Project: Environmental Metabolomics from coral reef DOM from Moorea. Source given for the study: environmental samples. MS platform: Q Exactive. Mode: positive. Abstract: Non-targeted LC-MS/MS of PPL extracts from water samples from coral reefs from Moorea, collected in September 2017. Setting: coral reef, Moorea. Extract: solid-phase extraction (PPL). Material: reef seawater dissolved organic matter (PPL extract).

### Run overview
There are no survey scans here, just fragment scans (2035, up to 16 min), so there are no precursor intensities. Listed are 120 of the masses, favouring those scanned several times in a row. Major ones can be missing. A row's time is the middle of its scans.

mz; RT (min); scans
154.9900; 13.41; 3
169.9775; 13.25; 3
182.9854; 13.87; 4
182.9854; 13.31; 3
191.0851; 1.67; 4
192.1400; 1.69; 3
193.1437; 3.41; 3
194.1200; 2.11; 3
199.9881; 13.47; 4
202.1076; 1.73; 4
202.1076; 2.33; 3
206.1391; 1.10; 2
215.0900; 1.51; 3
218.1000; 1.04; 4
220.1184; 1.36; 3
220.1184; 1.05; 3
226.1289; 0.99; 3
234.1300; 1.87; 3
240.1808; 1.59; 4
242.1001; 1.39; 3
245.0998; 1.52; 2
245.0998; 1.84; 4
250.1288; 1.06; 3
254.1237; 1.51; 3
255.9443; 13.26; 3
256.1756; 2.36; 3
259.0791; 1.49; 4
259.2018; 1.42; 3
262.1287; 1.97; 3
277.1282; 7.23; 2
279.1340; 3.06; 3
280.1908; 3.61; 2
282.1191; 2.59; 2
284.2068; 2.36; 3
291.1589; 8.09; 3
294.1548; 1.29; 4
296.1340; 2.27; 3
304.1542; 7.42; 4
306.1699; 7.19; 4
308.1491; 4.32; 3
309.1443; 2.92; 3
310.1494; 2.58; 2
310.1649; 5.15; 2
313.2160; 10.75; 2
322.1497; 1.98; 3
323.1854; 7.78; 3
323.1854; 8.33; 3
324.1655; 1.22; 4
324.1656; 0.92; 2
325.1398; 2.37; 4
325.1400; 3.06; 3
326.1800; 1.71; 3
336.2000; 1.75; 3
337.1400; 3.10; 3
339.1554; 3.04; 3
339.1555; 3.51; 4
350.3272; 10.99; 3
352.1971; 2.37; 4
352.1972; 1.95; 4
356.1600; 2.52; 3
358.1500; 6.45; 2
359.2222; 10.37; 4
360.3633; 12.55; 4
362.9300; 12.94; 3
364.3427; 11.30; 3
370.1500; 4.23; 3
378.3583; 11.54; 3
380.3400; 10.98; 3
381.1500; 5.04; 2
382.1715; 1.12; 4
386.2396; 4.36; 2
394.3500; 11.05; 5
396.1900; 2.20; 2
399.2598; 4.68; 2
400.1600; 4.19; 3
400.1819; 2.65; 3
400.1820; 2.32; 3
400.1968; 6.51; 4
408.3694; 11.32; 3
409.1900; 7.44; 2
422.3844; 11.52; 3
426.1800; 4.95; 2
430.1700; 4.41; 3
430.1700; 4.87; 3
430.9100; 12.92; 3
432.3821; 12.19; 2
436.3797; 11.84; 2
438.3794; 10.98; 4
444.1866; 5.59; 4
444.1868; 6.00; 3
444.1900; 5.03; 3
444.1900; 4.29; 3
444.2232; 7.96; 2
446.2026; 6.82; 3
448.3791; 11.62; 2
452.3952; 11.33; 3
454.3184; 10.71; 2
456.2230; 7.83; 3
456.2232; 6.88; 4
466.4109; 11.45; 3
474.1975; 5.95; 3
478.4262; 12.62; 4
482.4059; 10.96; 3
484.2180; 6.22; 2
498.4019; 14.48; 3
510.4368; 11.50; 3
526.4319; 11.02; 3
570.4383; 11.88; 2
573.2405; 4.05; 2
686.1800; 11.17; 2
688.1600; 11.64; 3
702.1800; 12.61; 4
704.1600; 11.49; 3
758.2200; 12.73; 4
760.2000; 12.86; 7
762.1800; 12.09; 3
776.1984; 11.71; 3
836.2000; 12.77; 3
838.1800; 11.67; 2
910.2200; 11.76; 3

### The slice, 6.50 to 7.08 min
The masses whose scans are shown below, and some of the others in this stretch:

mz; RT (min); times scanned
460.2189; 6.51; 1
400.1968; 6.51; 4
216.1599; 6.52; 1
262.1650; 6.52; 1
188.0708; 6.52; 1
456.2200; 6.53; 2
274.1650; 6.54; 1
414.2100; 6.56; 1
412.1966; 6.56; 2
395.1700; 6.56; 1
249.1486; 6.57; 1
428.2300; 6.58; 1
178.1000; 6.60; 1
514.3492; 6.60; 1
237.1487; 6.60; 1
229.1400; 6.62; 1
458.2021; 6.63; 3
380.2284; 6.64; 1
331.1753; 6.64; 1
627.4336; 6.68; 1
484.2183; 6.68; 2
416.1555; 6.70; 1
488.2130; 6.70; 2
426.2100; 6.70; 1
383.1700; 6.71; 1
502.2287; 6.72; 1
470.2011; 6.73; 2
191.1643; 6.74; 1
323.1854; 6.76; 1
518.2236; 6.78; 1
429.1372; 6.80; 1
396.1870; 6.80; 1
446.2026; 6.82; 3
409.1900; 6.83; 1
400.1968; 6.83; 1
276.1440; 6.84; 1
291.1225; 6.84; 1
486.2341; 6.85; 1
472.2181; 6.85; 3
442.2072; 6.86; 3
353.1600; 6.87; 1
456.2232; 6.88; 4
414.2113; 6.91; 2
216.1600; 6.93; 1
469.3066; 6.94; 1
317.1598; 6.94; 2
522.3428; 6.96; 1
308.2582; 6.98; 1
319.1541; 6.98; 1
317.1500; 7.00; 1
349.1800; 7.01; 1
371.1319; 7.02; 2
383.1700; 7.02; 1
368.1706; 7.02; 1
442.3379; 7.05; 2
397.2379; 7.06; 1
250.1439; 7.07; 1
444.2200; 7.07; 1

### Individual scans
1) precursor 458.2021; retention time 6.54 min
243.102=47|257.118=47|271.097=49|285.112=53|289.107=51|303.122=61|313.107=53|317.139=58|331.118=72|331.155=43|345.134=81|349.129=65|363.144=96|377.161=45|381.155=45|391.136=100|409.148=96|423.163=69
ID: Ion formula C21H32NO10+; adduct and structure open.
Assigned peaks:
  243.102 C15H15O3+
  313.107 C18H17O5+
  317.139 C18H21O5+
  331.118 C18H19O6+
  331.155 C19H23O5+
  345.134 C19H21O6+
  349.129 C18H21O7+
  363.144 C19H23O7+
  381.155 C19H25O8+ (loss of C2H7NO2)

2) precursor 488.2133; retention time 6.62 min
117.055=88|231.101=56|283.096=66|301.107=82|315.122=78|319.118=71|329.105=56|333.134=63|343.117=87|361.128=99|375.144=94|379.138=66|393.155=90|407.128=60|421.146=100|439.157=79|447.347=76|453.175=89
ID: Likely formula C22H30O11 ([M+NH4]+, ion C22H34NO11+).
Assigned peaks:
  117.055 C5H9O3+
  231.101 C14H15O3+
  343.117 C19H19O6+
  361.128 C19H21O7+
  375.144 C20H23O7+
  393.155 C20H25O8+
  453.175 C22H29O10+ (loss of H2O + NH3)

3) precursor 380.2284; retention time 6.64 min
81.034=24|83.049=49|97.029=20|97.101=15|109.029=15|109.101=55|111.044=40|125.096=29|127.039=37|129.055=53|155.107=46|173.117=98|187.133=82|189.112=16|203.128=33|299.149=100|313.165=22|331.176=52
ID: Likely formula C17H30O8 ([M+NH4]+, ion C17H34NO8+).
Assigned peaks:
  81.034 C5H5O+
  83.049 C5H7O+
  97.029 C5H5O2+
  97.101 C7H13+
  109.029 C6H5O2+
  109.101 C8H13+
  111.044 C6H7O2+
  125.096 C8H13O+
  127.039 C6H7O3+
  129.055 C6H9O3+
  155.107 C9H15O2+
  173.117 C9H17O3+
  187.133 C10H19O3+ (loss of C7H15NO5)
  189.112 C9H17O4+ (loss of C8H17NO4)
  203.128 C10H19O4+ (loss of C7H15NO4)
  299.149 C15H23O6+
  313.165 C16H25O6+
  331.176 C16H27O7+

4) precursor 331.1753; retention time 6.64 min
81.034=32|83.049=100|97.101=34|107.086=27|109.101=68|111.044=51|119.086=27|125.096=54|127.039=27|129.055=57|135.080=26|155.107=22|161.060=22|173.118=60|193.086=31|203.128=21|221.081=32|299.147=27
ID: Tentative composition C16H27O7+.
Assigned peaks:
  81.034 C5H5O+
  83.049 C5H7O+
  97.101 C7H13+
  107.086 C8H11+
  109.101 C8H13+
  111.044 C6H7O2+
  119.086 C9H11+
  125.096 C8H13O+
  127.039 C6H7O3+
  129.055 C6H9O3+
  135.080 C9H11O+ (loss of C7H16O6)
  155.107 C9H15O2+ (loss of C7H12O5)
  161.060 C10H9O2+
  173.118 C9H17O3+ (loss of C7H10O4)
  203.128 C10H19O4+ (loss of C6H8O3)

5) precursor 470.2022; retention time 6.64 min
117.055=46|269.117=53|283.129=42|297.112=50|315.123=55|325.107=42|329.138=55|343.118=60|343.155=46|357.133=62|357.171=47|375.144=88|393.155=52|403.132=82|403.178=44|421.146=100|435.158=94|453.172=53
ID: Likely formula C22H28O10 ([M+NH4]+, ion C22H32NO10+).
Assigned peaks:
  117.055 C5H9O3+
  325.107 C19H17O5+
  329.138 C19H21O5+
  343.118 C19H19O6+
  343.155 C20H23O5+
  357.133 C20H21O6+
  357.171 C21H25O5+
  375.144 C20H23O7+
  393.155 C20H25O8+ (loss of C2H7NO2)

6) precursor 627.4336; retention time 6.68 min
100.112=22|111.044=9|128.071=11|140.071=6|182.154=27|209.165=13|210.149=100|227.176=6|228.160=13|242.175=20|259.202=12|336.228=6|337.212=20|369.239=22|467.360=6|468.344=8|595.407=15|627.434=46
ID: Likely formula C32H58N4O8 ([M+H]+, ion C32H59N4O8+). Likely class: Fatty Acyls.
Assigned peaks:
  100.112 C6H14N+
  111.044 C6H7O2+
  128.071 C6H10NO2+
  140.071 C7H10NO2+
  182.154 C11H20NO+
  209.165 C12H21N2O+
  210.149 C12H20NO2+
  227.176 C12H23N2O2+
  228.160 C12H22NO3+
  242.175 C13H24NO3+
  259.202 C13H27N2O3+
  336.228 C18H30N3O3+
  337.212 C18H29N2O4+
  369.239 C19H33N2O5+
  468.344 C25H46N3O5+ (loss of C7H13NO3)
  595.407 C31H55N4O7+ (loss of CH4O)
  627.434 C32H59N4O8+ (precursor)

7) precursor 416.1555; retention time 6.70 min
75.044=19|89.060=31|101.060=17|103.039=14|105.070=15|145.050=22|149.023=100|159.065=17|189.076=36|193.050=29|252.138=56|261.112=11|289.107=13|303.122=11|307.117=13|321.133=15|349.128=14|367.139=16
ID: Ion formula C18H26NO10+; adduct and structure open.
Assigned peaks:
  75.044 C3H7O2+
  89.060 C4H9O2+
  101.060 C5H9O2+
  103.039 C4H7O3+
  105.070 C8H9+
  145.050 C6H9O4+
  149.023 C8H5O3+
  159.065 C7H11O4+
  189.076 C8H13O5+
  193.050 C10H9O4+
  252.138 C17H18NO+
  261.112 C15H17O4+ (loss of C3H9NO6)
  289.107 C16H17O5+
  303.122 C17H19O5+
  307.117 C16H19O6+ (loss of C2H7NO4)
  321.133 C17H21O6+ (loss of CH5NO4)

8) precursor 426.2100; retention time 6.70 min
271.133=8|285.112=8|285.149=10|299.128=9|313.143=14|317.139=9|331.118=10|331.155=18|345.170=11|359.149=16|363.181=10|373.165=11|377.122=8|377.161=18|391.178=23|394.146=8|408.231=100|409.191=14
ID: Formula: undetermined. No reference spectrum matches.

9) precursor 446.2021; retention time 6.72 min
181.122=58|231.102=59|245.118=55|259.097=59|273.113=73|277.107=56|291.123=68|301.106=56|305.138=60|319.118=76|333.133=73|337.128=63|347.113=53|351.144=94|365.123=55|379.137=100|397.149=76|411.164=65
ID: Ion formula C20H32NO10+; adduct and structure open.
Assigned peaks:
  181.122 C11H17O2+
  231.102 C14H15O3+
  245.118 C15H17O3+
  301.106 C17H17O5+
  305.138 C17H21O5+
  319.118 C17H19O6+
  333.133 C18H21O6+
  337.128 C17H21O7+
  347.113 C18H19O7+
  351.144 C18H23O7+
  365.123 C18H21O8+
  397.149 C19H25O9+
  411.164 C20H27O9+ (loss of H2O + NH3)

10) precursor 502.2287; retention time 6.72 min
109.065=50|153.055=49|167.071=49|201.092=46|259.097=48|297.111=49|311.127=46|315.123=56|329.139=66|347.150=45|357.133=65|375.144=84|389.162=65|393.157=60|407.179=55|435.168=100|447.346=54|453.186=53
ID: Tentative composition C23H36NO11+. Another ion of the same compound would help confirm this.

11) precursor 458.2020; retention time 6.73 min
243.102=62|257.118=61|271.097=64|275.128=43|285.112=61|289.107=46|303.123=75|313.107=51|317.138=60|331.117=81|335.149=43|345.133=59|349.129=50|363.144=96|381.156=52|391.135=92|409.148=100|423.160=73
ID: Ion formula C21H32NO10+; adduct and structure open.
Assigned peaks:
  243.102 C15H15O3+
  275.128 C16H19O4+ (loss of C5H13NO6)
  313.107 C18H17O5+
  317.138 C18H21O5+
  331.117 C18H19O6+
  335.149 C18H23O6+ (loss of C3H9NO4)
  345.133 C19H21O6+
  349.129 C18H21O7+
  363.144 C19H23O7+
  381.156 C19H25O8+ (loss of C2H7NO2)

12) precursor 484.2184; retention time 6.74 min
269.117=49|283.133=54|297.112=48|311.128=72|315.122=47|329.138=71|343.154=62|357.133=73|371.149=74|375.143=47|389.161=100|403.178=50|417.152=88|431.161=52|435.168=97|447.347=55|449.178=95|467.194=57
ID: Likely formula C23H30O10 ([M+NH4]+, ion C23H34NO10+).

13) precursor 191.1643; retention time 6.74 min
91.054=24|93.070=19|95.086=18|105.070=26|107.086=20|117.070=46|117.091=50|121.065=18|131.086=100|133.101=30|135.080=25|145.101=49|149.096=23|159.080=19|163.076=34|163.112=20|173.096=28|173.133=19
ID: Likely formula C10H22O3 ([M+H]+, ion C10H23O3+). Much of the strong signal is not assigned to this ion.

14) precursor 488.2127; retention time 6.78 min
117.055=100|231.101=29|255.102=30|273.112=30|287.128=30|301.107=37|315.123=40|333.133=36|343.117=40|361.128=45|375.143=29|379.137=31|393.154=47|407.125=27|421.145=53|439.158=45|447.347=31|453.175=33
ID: Likely formula C22H30O11 ([M+NH4]+, ion C22H34NO11+).

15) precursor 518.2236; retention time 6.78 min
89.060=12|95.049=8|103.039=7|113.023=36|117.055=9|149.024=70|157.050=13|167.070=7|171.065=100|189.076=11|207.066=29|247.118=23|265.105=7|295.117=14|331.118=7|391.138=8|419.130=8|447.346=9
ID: Likely formula C23H32O12 ([M+NH4]+, ion C23H36NO12+).
Assigned peaks:
  89.060 C4H9O2+
  95.049 C6H7O+
  103.039 C4H7O3+
  113.023 C5H5O3+
  117.055 C5H9O3+
  149.024 C8H5O3+
  157.050 C7H9O4+
  167.070 C9H11O3+
  171.065 C8H11O4+
  189.076 C8H13O5+
  207.066 C11H11O4+
  247.118 C11H19O6+
  295.117 C15H19O6+
  391.138 C20H23O8+

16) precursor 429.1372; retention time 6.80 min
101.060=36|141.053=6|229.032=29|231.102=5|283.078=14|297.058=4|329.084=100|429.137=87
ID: Losses from the precursor: C6H10O4 to 283.078. Small ions: 101.060 C5H9O2+. Formula: undetermined. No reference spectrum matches.

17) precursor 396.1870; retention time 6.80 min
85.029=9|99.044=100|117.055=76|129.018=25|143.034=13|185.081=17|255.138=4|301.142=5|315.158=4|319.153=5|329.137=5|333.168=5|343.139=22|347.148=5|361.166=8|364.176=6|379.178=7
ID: Likely formula C16H26O10 ([M+NH4]+, ion C16H30NO10+).
Assigned peaks:
  85.029 C4H5O2+
  99.044 C5H7O2+
  117.055 C5H9O3+
  129.018 C5H5O4+
  143.034 C6H7O4+
  185.081 C9H13O4+
  343.139 C16H23O8+ (loss of 2 H2O + NH3)

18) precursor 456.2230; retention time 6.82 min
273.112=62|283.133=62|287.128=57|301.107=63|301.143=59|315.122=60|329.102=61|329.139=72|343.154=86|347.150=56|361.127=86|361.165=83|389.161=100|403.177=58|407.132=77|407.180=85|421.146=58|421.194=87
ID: Likely formula C22H30O9 ([M+NH4]+, ion C22H34NO9+).

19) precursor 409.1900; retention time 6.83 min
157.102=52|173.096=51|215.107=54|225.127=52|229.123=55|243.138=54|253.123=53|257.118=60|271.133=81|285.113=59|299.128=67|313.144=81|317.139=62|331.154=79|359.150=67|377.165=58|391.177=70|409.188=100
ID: Probably not a sample metabolite as such: calcium adduct ion, CaC17H36NO5Cl+.

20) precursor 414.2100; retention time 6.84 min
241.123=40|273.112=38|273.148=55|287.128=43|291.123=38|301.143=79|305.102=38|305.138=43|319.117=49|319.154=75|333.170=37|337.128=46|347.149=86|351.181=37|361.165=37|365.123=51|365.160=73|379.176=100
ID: Tentative composition C18H33NNaO8+. Another ion of the same compound would help confirm this.

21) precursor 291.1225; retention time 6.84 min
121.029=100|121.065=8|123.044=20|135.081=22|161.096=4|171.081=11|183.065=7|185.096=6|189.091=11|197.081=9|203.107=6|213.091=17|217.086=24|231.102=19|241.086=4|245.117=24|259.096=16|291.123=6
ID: Likely formula C16H18O5 ([M+H]+, ion C16H19O5+).
Assigned peaks:
  121.029 C7H5O2+ (loss of C9H14O3)
  121.065 C8H9O+ (loss of C8H10O4)
  123.044 C7H7O2+ (loss of C9H12O3)
  135.081 C9H11O+ (loss of C7H8O4)
  161.096 C11H13O+ (loss of C5H6O4)
  171.081 C12H11O+ (loss of C4H8O4)
  183.065 C9H11O4+ (loss of C7H8O)
  185.096 C13H13O+ (loss of C3H6O4)
  189.091 C12H13O2+ (loss of C4H6O3)
  197.081 C10H13O4+ (loss of C6H6O)
  203.107 C13H15O2+ (loss of C3H4O3)
  213.091 C14H13O2+ (loss of C2H6O3)
  217.086 C13H13O3+ (loss of C3H6O2)
  231.102 C14H15O3+ (loss of C2H4O2)
  241.086 C15H13O3+
  245.117 C15H17O3+ (loss of CH2O2)
  259.096 C15H15O4+ (loss of CH4O)
  291.123 C16H19O5+ (precursor)

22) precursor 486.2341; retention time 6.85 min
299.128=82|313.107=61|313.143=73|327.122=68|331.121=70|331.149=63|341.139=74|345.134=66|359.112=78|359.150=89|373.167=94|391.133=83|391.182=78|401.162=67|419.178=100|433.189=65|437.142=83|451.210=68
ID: Ion formula C23H36NO10+; adduct and structure open. Much of the strong signal is not assigned to this ion.

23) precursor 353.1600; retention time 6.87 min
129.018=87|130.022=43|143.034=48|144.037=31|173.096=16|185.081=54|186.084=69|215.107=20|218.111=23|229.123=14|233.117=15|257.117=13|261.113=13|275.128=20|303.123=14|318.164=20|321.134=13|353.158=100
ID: Likely formula C18H24O7 ([M+H]+, ion C18H25O7+). A better scan would help confirm this.
Assigned peaks:
  129.018 C5H5O4+
  143.034 C6H7O4+
  173.096 C12H13O+ (loss of C6H12O6)
  185.081 C9H13O4+ (loss of C9H12O3)
  215.107 C14H15O2+ (loss of C4H10O5)
  229.123 C15H17O2+ (loss of C3H8O5)
  233.117 C14H17O3+ (loss of C4H8O4)
  257.117 C16H17O3+
  261.113 C15H17O4+ (loss of C3H8O3)
  275.128 C16H19O4+ (loss of C2H6O3)
  303.123 C17H19O5+
  321.134 C17H21O6+ (loss of CH4O)
  353.158 C18H25O7+ (precursor)

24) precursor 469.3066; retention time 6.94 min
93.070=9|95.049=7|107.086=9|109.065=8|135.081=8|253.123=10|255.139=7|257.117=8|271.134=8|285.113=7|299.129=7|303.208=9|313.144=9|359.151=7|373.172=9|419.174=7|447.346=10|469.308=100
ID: Tentative composition C28H41N2O4+. A better scan would help confirm this.
Assigned peaks:
  93.070 C7H9+
  95.049 C6H7O+
  107.086 C8H11+
  109.065 C7H9O+
  135.081 C9H11O+
  253.123 C17H17O2+
  255.139 C17H19O2+
  257.117 C16H17O3+
  285.113 C17H17O4+ (loss of C11H24N2)
  313.144 C19H21O4+ (loss of C9H20N2)
  469.308 C28H41N2O4+ (precursor)

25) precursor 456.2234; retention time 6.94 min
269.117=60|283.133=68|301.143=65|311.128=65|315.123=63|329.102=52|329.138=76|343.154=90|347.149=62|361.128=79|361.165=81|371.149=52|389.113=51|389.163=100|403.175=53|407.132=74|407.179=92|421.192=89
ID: Ion formula C22H34NO9+; adduct and structure open.

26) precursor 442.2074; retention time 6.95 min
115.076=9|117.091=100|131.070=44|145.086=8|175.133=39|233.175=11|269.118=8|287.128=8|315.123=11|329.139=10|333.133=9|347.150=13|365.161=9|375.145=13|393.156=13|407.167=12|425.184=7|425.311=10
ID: Likely formula C21H28O9 ([M+NH4]+, ion C21H32NO9+).
Assigned peaks:
  115.076 C6H11O2+
  117.091 C6H13O2+
  131.070 C6H11O3+
  145.086 C7H13O3+
  175.133 C9H19O3+
  233.175 C12H25O4+
  315.123 C18H19O5+
  329.139 C19H21O5+
  333.133 C18H21O6+
  347.150 C19H23O6+
  365.161 C19H25O7+ (loss of C2H7NO2)
  375.145 C20H23O7+
  393.156 C20H25O8+

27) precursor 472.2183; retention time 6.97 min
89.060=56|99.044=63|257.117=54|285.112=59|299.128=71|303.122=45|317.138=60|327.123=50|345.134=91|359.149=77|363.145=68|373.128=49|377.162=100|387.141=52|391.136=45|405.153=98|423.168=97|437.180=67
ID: Likely formula C22H30O10 ([M+NH4]+, ion C22H34NO10+).
Assigned peaks:
  89.060 C4H9O2+
  99.044 C5H7O2+
  257.117 C16H17O3+
  327.123 C19H19O5+
  345.134 C19H21O6+
  359.149 C20H23O6+
  363.145 C19H23O7+
  373.128 C20H21O7+
  405.153 C21H25O8+
  437.180 C22H29O9+ (loss of H2O + NH3)

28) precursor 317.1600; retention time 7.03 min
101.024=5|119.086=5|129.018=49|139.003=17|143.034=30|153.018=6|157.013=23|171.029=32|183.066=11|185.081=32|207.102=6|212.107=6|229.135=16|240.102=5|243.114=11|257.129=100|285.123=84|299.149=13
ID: Ion formula C15H25O7+; adduct and structure open.

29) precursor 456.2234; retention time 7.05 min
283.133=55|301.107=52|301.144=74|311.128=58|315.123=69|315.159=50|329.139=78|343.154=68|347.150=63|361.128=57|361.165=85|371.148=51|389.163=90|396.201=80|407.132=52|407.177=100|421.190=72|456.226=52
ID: Ion formula C22H34NO9+; adduct and structure open.

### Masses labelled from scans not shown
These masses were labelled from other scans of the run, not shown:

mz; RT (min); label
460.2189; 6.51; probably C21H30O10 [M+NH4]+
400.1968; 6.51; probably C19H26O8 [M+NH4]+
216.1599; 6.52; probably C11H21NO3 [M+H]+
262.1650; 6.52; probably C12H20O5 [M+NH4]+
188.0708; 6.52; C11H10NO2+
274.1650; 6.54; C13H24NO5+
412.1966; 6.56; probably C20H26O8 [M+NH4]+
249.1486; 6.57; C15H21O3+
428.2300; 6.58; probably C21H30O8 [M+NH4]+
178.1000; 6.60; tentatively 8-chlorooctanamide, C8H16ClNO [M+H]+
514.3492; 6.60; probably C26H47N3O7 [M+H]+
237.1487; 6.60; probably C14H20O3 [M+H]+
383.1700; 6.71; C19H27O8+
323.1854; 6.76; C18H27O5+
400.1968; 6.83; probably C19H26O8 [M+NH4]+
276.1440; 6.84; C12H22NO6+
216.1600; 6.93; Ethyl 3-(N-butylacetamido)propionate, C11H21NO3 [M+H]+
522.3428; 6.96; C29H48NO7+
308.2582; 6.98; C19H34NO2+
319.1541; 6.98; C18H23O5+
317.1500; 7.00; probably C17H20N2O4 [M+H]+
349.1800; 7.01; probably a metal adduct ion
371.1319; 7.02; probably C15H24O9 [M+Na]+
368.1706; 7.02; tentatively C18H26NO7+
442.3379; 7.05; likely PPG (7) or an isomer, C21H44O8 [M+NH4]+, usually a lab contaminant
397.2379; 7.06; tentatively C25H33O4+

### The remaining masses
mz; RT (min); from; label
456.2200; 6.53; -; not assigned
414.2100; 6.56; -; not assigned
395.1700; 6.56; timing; probably [M+H]+ of the molecule that gives 412.1966 (C20H26O8)
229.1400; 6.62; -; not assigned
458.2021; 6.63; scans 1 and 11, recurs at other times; C21H32NO10+ (perhaps background, or a peak's tail)
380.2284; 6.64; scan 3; probably C17H30O8 [M+NH4]+
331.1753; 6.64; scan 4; tentatively C16H27O7+
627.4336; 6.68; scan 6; probably C32H58N4O8 [M+H]+
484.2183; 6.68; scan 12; probably C23H30O10 [M+NH4]+
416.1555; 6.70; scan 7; C18H26NO10+
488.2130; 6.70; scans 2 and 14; probably C22H30O11 [M+NH4]+
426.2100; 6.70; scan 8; not assigned
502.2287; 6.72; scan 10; tentatively C23H36NO11+
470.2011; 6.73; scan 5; probably C22H28O10 [M+NH4]+
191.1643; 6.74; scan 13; probably C10H22O3 [M+H]+ (the spectrum may be mixed)
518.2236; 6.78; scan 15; probably C23H32O12 [M+NH4]+
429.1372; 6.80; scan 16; not assigned
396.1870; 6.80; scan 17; probably C16H26O10 [M+NH4]+
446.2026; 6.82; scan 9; C20H32NO10+
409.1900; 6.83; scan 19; probably a calcium adduct ion
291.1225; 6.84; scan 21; probably C16H18O5 [M+H]+
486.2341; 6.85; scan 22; probably C23H36NO10+ (the spectrum may be mixed)
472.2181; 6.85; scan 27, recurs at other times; probably C22H30O10 [M+NH4]+ (perhaps background, or a peak's tail)
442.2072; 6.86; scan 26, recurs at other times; probably C21H28O9 [M+NH4]+ (perhaps background, or a peak's tail)
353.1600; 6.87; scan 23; probably C18H24O7 [M+H]+
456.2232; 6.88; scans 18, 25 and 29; probably C22H30O9 [M+NH4]+
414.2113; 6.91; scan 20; tentatively C18H33NNaO8+
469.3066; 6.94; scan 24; tentatively C28H41N2O4+
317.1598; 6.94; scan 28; probably C15H25O7+
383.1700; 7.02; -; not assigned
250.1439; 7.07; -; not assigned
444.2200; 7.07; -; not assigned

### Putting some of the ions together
- At 6.56 min, 2 masses probably come from one molecule, C20H26O8: 412.1966 [M+NH4]+ and 395.1700 [M+H]+.